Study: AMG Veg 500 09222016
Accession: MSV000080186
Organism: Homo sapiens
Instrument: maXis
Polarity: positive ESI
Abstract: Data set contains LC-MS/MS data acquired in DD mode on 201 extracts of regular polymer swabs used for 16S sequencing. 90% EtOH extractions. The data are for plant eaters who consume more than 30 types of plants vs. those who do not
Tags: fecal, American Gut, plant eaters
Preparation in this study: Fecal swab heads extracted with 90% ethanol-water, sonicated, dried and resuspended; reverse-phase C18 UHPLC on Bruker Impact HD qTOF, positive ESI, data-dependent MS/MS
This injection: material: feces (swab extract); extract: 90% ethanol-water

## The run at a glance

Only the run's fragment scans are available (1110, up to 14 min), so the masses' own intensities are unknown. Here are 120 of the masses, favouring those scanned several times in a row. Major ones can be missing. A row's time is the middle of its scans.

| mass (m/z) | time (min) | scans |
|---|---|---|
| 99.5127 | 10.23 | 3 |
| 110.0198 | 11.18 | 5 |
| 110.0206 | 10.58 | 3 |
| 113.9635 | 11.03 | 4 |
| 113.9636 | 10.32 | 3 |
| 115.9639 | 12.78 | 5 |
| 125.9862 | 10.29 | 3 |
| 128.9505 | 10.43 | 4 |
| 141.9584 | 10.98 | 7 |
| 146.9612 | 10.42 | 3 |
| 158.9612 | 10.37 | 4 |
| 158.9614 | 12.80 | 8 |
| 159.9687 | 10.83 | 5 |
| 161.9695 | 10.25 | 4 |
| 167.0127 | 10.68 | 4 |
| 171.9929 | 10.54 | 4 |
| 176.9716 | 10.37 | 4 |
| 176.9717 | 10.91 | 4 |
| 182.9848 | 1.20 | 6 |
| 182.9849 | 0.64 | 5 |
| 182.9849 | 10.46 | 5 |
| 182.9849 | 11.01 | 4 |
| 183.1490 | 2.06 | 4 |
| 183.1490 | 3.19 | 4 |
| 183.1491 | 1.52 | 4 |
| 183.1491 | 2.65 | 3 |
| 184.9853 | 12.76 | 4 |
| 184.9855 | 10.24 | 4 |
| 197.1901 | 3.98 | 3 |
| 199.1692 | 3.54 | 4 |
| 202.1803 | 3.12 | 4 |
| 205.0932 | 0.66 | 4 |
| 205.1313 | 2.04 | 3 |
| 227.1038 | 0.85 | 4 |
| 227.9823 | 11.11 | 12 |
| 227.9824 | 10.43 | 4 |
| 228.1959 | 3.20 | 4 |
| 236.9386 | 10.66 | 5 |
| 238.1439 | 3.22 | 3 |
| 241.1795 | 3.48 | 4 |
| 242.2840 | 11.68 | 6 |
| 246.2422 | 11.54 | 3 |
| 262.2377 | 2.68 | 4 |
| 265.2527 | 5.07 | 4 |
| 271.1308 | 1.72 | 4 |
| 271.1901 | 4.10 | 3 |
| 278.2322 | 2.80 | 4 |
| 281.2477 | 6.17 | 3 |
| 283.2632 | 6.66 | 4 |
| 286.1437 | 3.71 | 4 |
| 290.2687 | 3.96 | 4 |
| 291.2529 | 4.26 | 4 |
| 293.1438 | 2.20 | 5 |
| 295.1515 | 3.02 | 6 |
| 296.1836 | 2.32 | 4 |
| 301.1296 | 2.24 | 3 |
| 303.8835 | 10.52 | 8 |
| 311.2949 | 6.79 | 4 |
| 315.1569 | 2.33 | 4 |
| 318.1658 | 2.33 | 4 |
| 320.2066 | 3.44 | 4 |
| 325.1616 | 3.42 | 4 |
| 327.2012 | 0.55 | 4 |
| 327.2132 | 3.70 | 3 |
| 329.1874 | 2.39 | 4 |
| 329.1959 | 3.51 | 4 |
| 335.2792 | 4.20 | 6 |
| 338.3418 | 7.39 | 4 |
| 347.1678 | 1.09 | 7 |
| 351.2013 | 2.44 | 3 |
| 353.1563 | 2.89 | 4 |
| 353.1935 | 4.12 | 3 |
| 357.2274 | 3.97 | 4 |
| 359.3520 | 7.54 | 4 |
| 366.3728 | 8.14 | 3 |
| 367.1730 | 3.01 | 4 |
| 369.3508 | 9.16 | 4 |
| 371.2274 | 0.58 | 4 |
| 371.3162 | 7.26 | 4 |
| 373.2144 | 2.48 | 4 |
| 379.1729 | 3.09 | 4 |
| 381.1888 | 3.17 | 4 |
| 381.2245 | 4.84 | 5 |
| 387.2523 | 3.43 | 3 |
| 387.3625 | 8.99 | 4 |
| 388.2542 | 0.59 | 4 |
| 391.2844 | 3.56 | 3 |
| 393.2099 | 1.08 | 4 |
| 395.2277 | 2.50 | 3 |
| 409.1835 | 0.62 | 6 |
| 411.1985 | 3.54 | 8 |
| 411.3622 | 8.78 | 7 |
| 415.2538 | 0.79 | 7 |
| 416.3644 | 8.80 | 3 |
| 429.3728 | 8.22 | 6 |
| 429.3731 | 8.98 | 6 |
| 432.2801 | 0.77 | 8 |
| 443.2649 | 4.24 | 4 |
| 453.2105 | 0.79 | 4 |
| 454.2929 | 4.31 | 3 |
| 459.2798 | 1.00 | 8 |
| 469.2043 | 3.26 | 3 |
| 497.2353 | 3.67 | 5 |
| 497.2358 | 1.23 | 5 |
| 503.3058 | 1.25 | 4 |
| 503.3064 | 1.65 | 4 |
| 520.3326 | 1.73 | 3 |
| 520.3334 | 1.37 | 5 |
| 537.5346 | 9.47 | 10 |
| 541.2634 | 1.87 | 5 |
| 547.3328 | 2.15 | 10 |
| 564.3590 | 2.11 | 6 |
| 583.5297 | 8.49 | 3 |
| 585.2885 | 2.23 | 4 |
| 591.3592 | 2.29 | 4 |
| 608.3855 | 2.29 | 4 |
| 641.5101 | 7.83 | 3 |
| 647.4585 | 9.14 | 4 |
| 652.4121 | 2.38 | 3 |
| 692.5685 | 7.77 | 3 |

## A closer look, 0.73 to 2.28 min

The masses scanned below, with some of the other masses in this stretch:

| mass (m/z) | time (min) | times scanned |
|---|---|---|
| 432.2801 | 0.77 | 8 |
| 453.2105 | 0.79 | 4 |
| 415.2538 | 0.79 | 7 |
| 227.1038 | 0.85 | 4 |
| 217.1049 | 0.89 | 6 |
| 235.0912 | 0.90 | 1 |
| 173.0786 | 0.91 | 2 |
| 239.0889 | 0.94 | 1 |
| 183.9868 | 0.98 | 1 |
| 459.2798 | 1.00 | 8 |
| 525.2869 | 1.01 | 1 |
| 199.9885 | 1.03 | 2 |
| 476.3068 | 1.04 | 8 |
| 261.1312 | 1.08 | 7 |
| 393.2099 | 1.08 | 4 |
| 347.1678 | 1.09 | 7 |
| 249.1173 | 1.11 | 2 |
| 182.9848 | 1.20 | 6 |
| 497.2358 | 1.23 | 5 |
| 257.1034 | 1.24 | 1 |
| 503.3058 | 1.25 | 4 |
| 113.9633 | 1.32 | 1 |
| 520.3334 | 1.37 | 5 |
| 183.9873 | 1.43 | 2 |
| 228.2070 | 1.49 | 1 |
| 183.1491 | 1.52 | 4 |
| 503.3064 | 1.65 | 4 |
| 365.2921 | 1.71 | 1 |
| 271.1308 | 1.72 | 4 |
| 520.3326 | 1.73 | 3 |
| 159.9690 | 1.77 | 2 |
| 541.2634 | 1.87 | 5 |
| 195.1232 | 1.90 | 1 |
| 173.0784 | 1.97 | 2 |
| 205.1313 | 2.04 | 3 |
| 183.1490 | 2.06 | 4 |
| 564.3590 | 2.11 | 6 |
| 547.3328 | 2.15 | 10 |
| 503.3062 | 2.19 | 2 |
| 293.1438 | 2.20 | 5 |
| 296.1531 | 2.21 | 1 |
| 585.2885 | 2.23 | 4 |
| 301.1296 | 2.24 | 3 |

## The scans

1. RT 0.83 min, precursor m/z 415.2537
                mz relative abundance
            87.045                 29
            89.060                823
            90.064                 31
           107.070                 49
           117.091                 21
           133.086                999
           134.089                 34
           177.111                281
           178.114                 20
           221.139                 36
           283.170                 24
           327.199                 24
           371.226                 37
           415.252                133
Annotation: Putatively Nonaethylene glycol (C18H38O10, [M+H]+): OCCOCCOCCOCCOCCOCCOCCOCCOCCO.
Peaks:
m/z 87.045 C4H7O2+
m/z 89.060 C4H9O2+ (piece *CCOCCO)
m/z 107.070 C4H11O3+ (piece *OCCOCCO)
m/z 133.086 C6H13O3+ (piece *CCOCCOCCO)
m/z 177.111 C8H17O4+ (piece *CCOCCOCCOCCO)
m/z 327.199 C14H31O8+ (piece *OCCOCCOCCOCCOCCOCCOCCO)
m/z 371.226 C16H35O9+ loss of C2H4O
m/z 415.252 precursor

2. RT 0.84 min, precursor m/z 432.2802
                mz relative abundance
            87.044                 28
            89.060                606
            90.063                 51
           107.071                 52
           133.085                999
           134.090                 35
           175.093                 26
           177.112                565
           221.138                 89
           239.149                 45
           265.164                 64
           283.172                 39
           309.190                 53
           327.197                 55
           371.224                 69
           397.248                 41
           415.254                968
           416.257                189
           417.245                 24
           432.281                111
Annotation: Comes out with scan 1, and the two masses fit one molecule, C18H38O10, as [M+H]+ there and [M+NH4]+ here. [M+NH4]+ of C18H38O10, probably Nonaethylene glycol, OCCOCCOCCOCCOCCOCCOCCOCCOCCO. (p = 0.85).
Ranked candidates for C18H38O10 [M+NH4]+:
Nonaethylene glycol, OCCOCCOCCOCCOCCOCCOCCOCCOCCO: 85%
not listed: 15%
Peaks:
m/z 89.060 C4H9O2+ (piece *CCOCCO)
m/z 107.071 C4H11O3+ (piece *OCCOCCO)
m/z 133.085 C6H13O3+ (piece *CCOCCOCCO)
m/z 177.112 C8H17O4+ (piece *CCOCCOCCOCCO)
m/z 221.138 C10H21O5+ (piece *CCOCCOCCOCCOCCO)
m/z 239.149 C10H23O6+ (piece *OCCOCCOCCOCCOCCO)
m/z 415.254 C18H39O10+ loss of NH3
m/z 432.281 precursor

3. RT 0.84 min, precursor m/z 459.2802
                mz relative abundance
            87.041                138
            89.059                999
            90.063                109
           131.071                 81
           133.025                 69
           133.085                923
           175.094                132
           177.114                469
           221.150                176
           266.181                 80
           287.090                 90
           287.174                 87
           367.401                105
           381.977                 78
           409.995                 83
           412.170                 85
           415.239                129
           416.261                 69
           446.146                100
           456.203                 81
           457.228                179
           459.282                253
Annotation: [M+H]+ of C20H42O11, probably decaethylene glycol, OCCOCCOCCOCCOCCOCCOCCOCCOCCOCCO. (p = 0.82). Likely class: Organooxygen compounds.
Ranked candidates for C20H42O11 [M+H]+:
decaethylene glycol, OCCOCCOCCOCCOCCOCCOCCOCCOCCOCCO: 82%
not listed: 18%
Peaks:
m/z 89.059 C4H9O2+ (piece *CCOCCO)
m/z 131.071 C6H11O3+
m/z 133.085 C6H13O3+ (piece *CCOCCOCCO)
m/z 459.282 precursor

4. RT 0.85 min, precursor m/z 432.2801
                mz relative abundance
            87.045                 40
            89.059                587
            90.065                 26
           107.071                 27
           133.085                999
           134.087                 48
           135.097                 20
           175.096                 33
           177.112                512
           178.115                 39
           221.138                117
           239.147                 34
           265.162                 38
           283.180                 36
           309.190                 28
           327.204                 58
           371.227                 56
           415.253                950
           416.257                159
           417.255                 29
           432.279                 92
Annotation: Elutes with scan 1, and together they fit one molecule, C18H38O10, as [M+H]+ there and [M+NH4]+ here. [M+NH4]+ of C18H38O10, probably Nonaethylene glycol, OCCOCCOCCOCCOCCOCCOCCOCCOCCO. (p = 0.86). Likely class: Organooxygen compounds.
Ranked candidates for C18H38O10 [M+NH4]+:
Nonaethylene glycol, OCCOCCOCCOCCOCCOCCOCCOCCOCCO: 86%
not listed: 14%
Peaks:
m/z 89.059 C4H9O2+ (piece *CCOCCO)
m/z 133.085 C6H13O3+ (piece *CCOCCOCCO)
m/z 177.112 C8H17O4+ (piece *CCOCCOCCOCCO)
m/z 221.138 C10H21O5+ (piece *CCOCCOCCOCCOCCO)
m/z 371.227 C16H35O9+ (piece *OCCOCCOCCOCCOCCOCCOCCOCCO)
m/z 415.253 C18H39O10+ loss of NH3
m/z 432.279 precursor

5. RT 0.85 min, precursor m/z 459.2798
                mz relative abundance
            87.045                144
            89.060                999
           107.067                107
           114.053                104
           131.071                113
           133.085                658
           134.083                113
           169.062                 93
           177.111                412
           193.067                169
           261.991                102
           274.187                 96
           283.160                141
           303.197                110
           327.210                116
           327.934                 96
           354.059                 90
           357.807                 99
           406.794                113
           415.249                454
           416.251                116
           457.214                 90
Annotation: [M+H]+ of C20H42O11, probably decaethylene glycol, OCCOCCOCCOCCOCCOCCOCCOCCOCCOCCO. (p = 0.82).
Ranked candidates for C20H42O11 [M+H]+:
decaethylene glycol, OCCOCCOCCOCCOCCOCCOCCOCCOCCOCCO: 82%
not listed: 18%
Peaks:
m/z 87.045 C4H7O2+
m/z 89.060 C4H9O2+ (piece *CCOCCO)
m/z 131.071 C6H11O3+
m/z 133.085 C6H13O3+ (piece *CCOCCOCCO)
m/z 177.111 C8H17O4+ (piece *CCOCCOCCOCCO)

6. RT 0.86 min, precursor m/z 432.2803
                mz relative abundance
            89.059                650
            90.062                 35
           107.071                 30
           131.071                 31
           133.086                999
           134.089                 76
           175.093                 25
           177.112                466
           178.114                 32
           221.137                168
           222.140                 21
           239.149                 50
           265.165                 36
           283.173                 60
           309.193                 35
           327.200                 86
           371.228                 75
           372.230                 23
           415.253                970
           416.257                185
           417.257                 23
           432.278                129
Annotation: Elutes with scan 1, and together they fit one molecule, C18H38O10, as [M+H]+ there and [M+NH4]+ here. [M+NH4]+ of C18H38O10, probably Nonaethylene glycol, OCCOCCOCCOCCOCCOCCOCCOCCOCCO. (p = 0.87). Likely class: Organooxygen compounds.
Ranked candidates for C18H38O10 [M+NH4]+:
Nonaethylene glycol, OCCOCCOCCOCCOCCOCCOCCOCCOCCO: 87%
not listed: 13%
Peaks:
m/z 89.059 C4H9O2+ (piece *CCOCCO)
m/z 133.086 C6H13O3+ (piece *CCOCCOCCO)
m/z 177.112 C8H17O4+ (piece *CCOCCOCCOCCO)
m/z 221.137 C10H21O5+ (piece *CCOCCOCCOCCOCCO)
m/z 239.149 C10H23O6+ (piece *OCCOCCOCCOCCOCCO)
m/z 327.200 C14H31O8+ (piece *OCCOCCOCCOCCOCCOCCOCCO)
m/z 371.228 C16H35O9+ (piece *OCCOCCOCCOCCOCCOCCOCCOCCO)
m/z 415.253 C18H39O10+ loss of NH3
m/z 432.278 precursor

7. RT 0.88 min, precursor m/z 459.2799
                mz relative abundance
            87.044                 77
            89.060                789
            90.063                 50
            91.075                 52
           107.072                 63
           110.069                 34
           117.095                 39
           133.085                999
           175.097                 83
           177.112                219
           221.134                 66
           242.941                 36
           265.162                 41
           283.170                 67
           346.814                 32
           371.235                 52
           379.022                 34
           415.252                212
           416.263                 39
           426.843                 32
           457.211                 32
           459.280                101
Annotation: [M+H]+ of C20H42O11, probably decaethylene glycol, OCCOCCOCCOCCOCCOCCOCCOCCOCCOCCO. (p = 0.84).
Ranked candidates for C20H42O11 [M+H]+:
decaethylene glycol, OCCOCCOCCOCCOCCOCCOCCOCCOCCOCCO: 84%
not listed: 16%
Peaks:
m/z 87.044 C4H7O2+
m/z 89.060 C4H9O2+ (piece *CCOCCO)
m/z 91.075 C4H11O2+ (piece *CCOCCO)
m/z 133.085 C6H13O3+ (piece *CCOCCOCCO)
m/z 177.112 C8H17O4+ (piece *CCOCCOCCOCCO)
m/z 415.252 C18H39O10+ loss of C2H4O
m/z 459.280 precursor

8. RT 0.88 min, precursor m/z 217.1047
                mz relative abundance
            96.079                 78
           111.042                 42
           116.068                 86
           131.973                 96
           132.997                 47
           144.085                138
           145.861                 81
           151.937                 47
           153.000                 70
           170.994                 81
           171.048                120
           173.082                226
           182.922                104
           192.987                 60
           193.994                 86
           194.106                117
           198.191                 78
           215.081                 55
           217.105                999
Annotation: Best ion formula, uncertain: C9H14N4NaO+. A better scan would help confirm this.

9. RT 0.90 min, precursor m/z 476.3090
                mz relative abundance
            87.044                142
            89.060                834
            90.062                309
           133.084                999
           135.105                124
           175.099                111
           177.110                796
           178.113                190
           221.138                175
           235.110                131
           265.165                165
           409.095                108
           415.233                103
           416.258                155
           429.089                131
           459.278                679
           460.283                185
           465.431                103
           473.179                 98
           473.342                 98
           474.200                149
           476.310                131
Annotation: Comes out with scan 3, and the two masses fit one molecule, C20H42O11, as [M+H]+ there and [M+NH4]+ here. So this ion is probably C20H46NO11+.

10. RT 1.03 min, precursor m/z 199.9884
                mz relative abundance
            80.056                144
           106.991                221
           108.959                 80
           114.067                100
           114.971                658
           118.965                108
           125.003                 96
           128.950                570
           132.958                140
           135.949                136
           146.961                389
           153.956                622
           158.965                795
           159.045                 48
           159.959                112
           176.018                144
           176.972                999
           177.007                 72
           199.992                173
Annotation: Likely inorganic or metal-containing ion. (p = 0.80)

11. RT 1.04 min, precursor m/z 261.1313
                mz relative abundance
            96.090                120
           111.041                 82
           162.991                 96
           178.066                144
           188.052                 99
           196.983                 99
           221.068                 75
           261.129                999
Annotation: Best ion formula, uncertain: C10H22NaO6+. This ion alone may not settle the call.

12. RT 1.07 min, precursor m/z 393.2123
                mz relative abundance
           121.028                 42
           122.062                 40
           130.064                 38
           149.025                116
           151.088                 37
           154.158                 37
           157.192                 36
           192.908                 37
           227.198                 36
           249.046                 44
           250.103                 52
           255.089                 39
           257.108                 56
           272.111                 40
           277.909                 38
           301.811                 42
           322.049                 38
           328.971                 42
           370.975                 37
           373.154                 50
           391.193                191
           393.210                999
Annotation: Fragments with one fitting formula: 154.158 C10H20N+, 130.064 C9H8N+.

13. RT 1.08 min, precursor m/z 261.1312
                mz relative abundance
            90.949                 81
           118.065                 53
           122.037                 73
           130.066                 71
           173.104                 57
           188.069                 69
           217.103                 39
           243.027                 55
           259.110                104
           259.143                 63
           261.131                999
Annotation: Ion formula C10H22NaO6+; adduct and structure open. This ion alone may not settle the call.

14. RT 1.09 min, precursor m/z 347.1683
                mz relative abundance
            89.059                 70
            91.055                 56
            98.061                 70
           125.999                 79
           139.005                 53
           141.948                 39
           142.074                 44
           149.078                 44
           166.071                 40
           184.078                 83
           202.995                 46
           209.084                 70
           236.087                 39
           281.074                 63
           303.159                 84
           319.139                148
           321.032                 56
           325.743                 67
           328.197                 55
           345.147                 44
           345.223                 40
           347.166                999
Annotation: Fragments with one fitting formula: 98.061 C5H8NO+, 91.055 C7H7+, 89.059 C4H9O2+.

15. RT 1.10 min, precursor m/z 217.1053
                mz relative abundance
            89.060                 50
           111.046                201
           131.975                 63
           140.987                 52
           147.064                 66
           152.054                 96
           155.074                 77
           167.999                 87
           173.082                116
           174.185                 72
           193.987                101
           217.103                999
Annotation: Fragments with one fitting formula: 89.060 C4H9O2+.

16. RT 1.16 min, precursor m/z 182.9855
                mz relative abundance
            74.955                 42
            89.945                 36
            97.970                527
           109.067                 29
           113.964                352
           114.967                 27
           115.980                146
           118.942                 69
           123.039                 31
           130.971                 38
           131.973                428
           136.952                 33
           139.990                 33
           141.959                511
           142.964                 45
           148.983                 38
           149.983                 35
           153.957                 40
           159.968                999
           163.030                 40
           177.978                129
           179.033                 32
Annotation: Likely inorganic or metal-containing ion. (p = 0.80)

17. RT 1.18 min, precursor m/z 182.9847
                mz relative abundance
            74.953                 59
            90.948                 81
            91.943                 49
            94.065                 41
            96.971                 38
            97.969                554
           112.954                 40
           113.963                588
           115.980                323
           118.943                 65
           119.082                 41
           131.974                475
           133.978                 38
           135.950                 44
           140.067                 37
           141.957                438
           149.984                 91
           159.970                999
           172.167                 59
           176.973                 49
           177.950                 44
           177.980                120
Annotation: Likely inorganic or metal-containing ion. (p = 0.80)

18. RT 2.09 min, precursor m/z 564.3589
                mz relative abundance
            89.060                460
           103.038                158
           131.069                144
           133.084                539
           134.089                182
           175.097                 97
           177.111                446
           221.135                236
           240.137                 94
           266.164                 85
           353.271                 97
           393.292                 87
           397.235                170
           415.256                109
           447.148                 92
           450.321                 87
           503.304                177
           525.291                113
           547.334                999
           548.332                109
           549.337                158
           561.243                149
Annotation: C24H50O13, seen as [M+NH4]+; assigned to dodecaethylene glycol, OCCOCCOCCOCCOCCOCCOCCOCCOCCOCCOCCOCCO. (p = 0.90). Likely class: Organooxygen compounds.
Ranked candidates for C24H50O13 [M+NH4]+:
dodecaethylene glycol, OCCOCCOCCOCCOCCOCCOCCOCCOCCOCCOCCOCCO: 90%
not listed: 10%
Peaks:
m/z 89.060 C4H9O2+ (piece *CCOCCO)
m/z 103.038 C4H7O3+
m/z 131.069 C6H11O3+
m/z 175.097 C8H15O4+
m/z 177.111 C8H17O4+ (piece *CCOCCOCCOCCO)
m/z 240.137 C16H18NO+
m/z 415.256 C21H37NO7+•
m/z 503.304 C22H47O12+ (piece *OCCOCCOCCOCCOCCOCCOCCOCCOCCOCCOCCO)
m/z 547.334 C24H51O13+ loss of NH3

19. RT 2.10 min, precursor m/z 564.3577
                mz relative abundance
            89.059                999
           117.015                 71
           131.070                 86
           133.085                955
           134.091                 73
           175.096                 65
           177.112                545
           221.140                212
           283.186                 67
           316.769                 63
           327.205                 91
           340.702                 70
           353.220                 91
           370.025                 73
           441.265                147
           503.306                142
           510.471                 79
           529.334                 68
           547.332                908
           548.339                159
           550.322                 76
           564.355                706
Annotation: Ion formula C24H54NO13+; adduct and structure open. (p = 1.00).
Peaks:
m/z 89.059 C4H9O2+
m/z 131.070 C6H11O3+
m/z 133.085 C6H13O3+
m/z 175.096 C8H15O4+
m/z 177.112 C8H17O4+
m/z 221.140 C13H19NO2+•
m/z 503.306 C22H47O12+ loss of C2H7NO
m/z 547.332 C24H51O13+ loss of NH3
m/z 564.355 precursor

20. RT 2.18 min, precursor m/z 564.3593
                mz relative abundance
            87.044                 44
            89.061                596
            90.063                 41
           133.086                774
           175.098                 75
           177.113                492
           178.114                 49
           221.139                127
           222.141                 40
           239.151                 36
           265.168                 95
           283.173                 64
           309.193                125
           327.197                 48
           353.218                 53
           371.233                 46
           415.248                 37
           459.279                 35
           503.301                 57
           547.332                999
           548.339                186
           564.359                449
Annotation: Tentative: dodecaethylene glycol (C24H50O13, [M+NH4]+), OCCOCCOCCOCCOCCOCCOCCOCCOCCOCCOCCOCCO, or a close isomer.
Peaks:
m/z 87.044 C4H7O2+
m/z 89.061 C4H9O2+
m/z 133.086 C6H13O3+
m/z 177.113 C8H17O4+
m/z 221.139 C13H19NO2+•
m/z 309.193 C17H27NO4+•
m/z 547.332 C24H51O13+ loss of NH3
m/z 564.359 precursor

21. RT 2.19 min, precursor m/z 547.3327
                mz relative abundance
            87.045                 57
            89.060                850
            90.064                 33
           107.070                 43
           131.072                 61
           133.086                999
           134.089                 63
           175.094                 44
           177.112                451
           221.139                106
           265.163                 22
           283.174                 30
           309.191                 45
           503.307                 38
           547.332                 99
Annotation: Elutes with scan 18, and together they fit one molecule, C24H50O13, as [M+NH4]+ there and [M+H]+ here. That would make the ion C24H51O13+.
Peaks:
m/z 87.045 C4H7O2+
m/z 89.060 C4H9O2+
m/z 107.070 C4H11O3+
m/z 133.086 C6H13O3+
m/z 177.112 C8H17O4+
m/z 309.191 C14H29O7+
m/z 547.332 precursor

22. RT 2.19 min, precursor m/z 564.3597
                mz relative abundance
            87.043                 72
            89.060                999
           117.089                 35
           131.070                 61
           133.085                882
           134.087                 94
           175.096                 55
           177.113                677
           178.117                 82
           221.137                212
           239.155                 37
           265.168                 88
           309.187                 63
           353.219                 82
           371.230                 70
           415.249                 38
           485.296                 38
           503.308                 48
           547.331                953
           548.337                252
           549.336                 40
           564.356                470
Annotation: Level 3: C24H50O13 | [M+NH4]+ | dodecaethylene glycol or isomer | OCCOCCOCCOCCOCCOCCOCCOCCOCCOCCOCCOCCO.
Peaks:
m/z 89.060 C4H9O2+
m/z 131.070 C6H11O3+
m/z 133.085 C6H13O3+
m/z 175.096 C8H15O4+
m/z 177.113 C8H17O4+
m/z 221.137 C10H21O5+
m/z 547.331 C24H51O13+ loss of NH3
m/z 564.356 precursor

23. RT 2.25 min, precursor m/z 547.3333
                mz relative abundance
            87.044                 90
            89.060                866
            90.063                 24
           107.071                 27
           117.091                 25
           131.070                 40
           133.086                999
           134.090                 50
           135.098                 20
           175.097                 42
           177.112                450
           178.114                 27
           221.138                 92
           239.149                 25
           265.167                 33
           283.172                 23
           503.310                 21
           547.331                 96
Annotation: Comes out with scan 18, and together they fit one molecule, C24H50O13, as [M+NH4]+ there and [M+H]+ here. The ion is then C24H51O13+.
Peaks:
m/z 87.044 C4H7O2+
m/z 89.060 C4H9O2+
m/z 131.070 C6H11O3+
m/z 133.086 C6H13O3+
m/z 175.097 C8H15O4+
m/z 177.112 C8H17O4+
m/z 221.138 C10H21O5+
m/z 547.331 precursor

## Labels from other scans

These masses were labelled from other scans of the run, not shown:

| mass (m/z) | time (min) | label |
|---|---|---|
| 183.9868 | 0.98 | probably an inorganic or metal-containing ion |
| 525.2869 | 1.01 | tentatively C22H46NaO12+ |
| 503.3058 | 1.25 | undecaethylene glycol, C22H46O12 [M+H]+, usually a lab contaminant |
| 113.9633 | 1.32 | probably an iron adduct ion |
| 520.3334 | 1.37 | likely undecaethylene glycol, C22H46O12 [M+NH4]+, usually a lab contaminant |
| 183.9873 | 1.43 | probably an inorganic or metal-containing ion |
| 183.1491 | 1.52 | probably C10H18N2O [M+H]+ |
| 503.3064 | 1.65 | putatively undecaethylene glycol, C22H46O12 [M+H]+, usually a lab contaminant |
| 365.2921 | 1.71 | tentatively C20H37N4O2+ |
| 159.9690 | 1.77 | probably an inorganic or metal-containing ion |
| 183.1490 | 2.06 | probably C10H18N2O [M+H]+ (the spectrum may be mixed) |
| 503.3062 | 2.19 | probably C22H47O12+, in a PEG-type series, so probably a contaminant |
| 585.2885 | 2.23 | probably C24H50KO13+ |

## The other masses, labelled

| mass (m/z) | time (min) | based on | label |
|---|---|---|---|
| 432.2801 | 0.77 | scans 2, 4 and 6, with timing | probably [M+NH4]+ of the molecule that gives 415.2538 (putatively Nonaethylene glycol), usually a lab contaminant |
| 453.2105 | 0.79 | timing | probably [M+K]+ of the molecule that gives 415.2538 (putatively Nonaethylene glycol), usually a lab contaminant |
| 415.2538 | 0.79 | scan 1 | putatively Nonaethylene glycol, C18H38O10 [M+H]+, usually a lab contaminant |
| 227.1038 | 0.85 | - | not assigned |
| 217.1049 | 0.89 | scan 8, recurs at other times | tentatively C9H14N4NaO+ (perhaps background, or a peak's tail) |
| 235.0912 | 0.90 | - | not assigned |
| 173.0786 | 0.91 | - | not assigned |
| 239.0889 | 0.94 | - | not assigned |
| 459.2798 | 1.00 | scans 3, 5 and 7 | likely decaethylene glycol, C20H42O11 [M+H]+, usually a lab contaminant |
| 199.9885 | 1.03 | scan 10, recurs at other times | probably an inorganic or metal-containing ion (perhaps background, or a peak's tail) |
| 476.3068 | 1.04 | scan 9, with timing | probably [M+NH4]+ of the molecule that gives 459.2798 (likely decaethylene glycol), usually a lab contaminant |
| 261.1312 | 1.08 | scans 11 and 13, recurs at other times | tentatively C10H22NaO6+ (perhaps background, or a peak's tail) |
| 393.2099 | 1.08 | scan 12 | not assigned |
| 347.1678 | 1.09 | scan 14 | not assigned |
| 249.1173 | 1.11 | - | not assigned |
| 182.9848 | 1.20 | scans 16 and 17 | probably an inorganic or metal-containing ion |
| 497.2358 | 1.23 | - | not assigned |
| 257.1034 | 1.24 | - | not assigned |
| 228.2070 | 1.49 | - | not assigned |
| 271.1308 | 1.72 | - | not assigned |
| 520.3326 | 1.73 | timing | probably [M+NH4]+ of the molecule that gives 503.3064 (putatively undecaethylene glycol), usually a lab contaminant |
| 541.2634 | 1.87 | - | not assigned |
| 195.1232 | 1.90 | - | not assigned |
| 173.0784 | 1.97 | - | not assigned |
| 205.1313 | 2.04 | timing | probably [M+Na]+ of the molecule that gives 183.1490 (C10H18N2O) |
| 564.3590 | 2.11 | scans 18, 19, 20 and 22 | dodecaethylene glycol, C24H50O13 [M+NH4]+, usually a lab contaminant |
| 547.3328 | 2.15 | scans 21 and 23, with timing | probably [M+H]+ of the molecule that gives 564.3590 (dodecaethylene glycol), usually a lab contaminant |
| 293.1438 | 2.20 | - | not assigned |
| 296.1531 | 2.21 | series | likely an ethoxylated polymer, one of a series 44.026 Da apart in neutral mass |
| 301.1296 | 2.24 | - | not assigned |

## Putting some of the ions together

- At 0.79 min, 3 masses probably come from one molecule, putatively Nonaethylene glycol (C18H38O10), usually a lab contaminant: 415.2538 [M+H]+, 432.2801 [M+NH4]+ and 453.2105 [M+K]+.
- At 1.00 min, 2 masses probably come from one molecule, likely decaethylene glycol (C20H42O11), usually a lab contaminant: 459.2798 [M+H]+ and 476.3068 [M+NH4]+.
- At 1.65 min, 2 masses probably come from one molecule, putatively undecaethylene glycol (C22H46O12), usually a lab contaminant: 503.3064 [M+H]+ and 520.3326 [M+NH4]+.
- At 2.06 min, 2 masses probably come from one molecule, C10H18N2O: 183.1490 [M+H]+ and 205.1313 [M+Na]+.
- At 2.11 min, 2 masses probably come from one molecule, dodecaethylene glycol (C24H50O13), usually a lab contaminant: 564.3590 [M+NH4]+ and 547.3328 [M+H]+.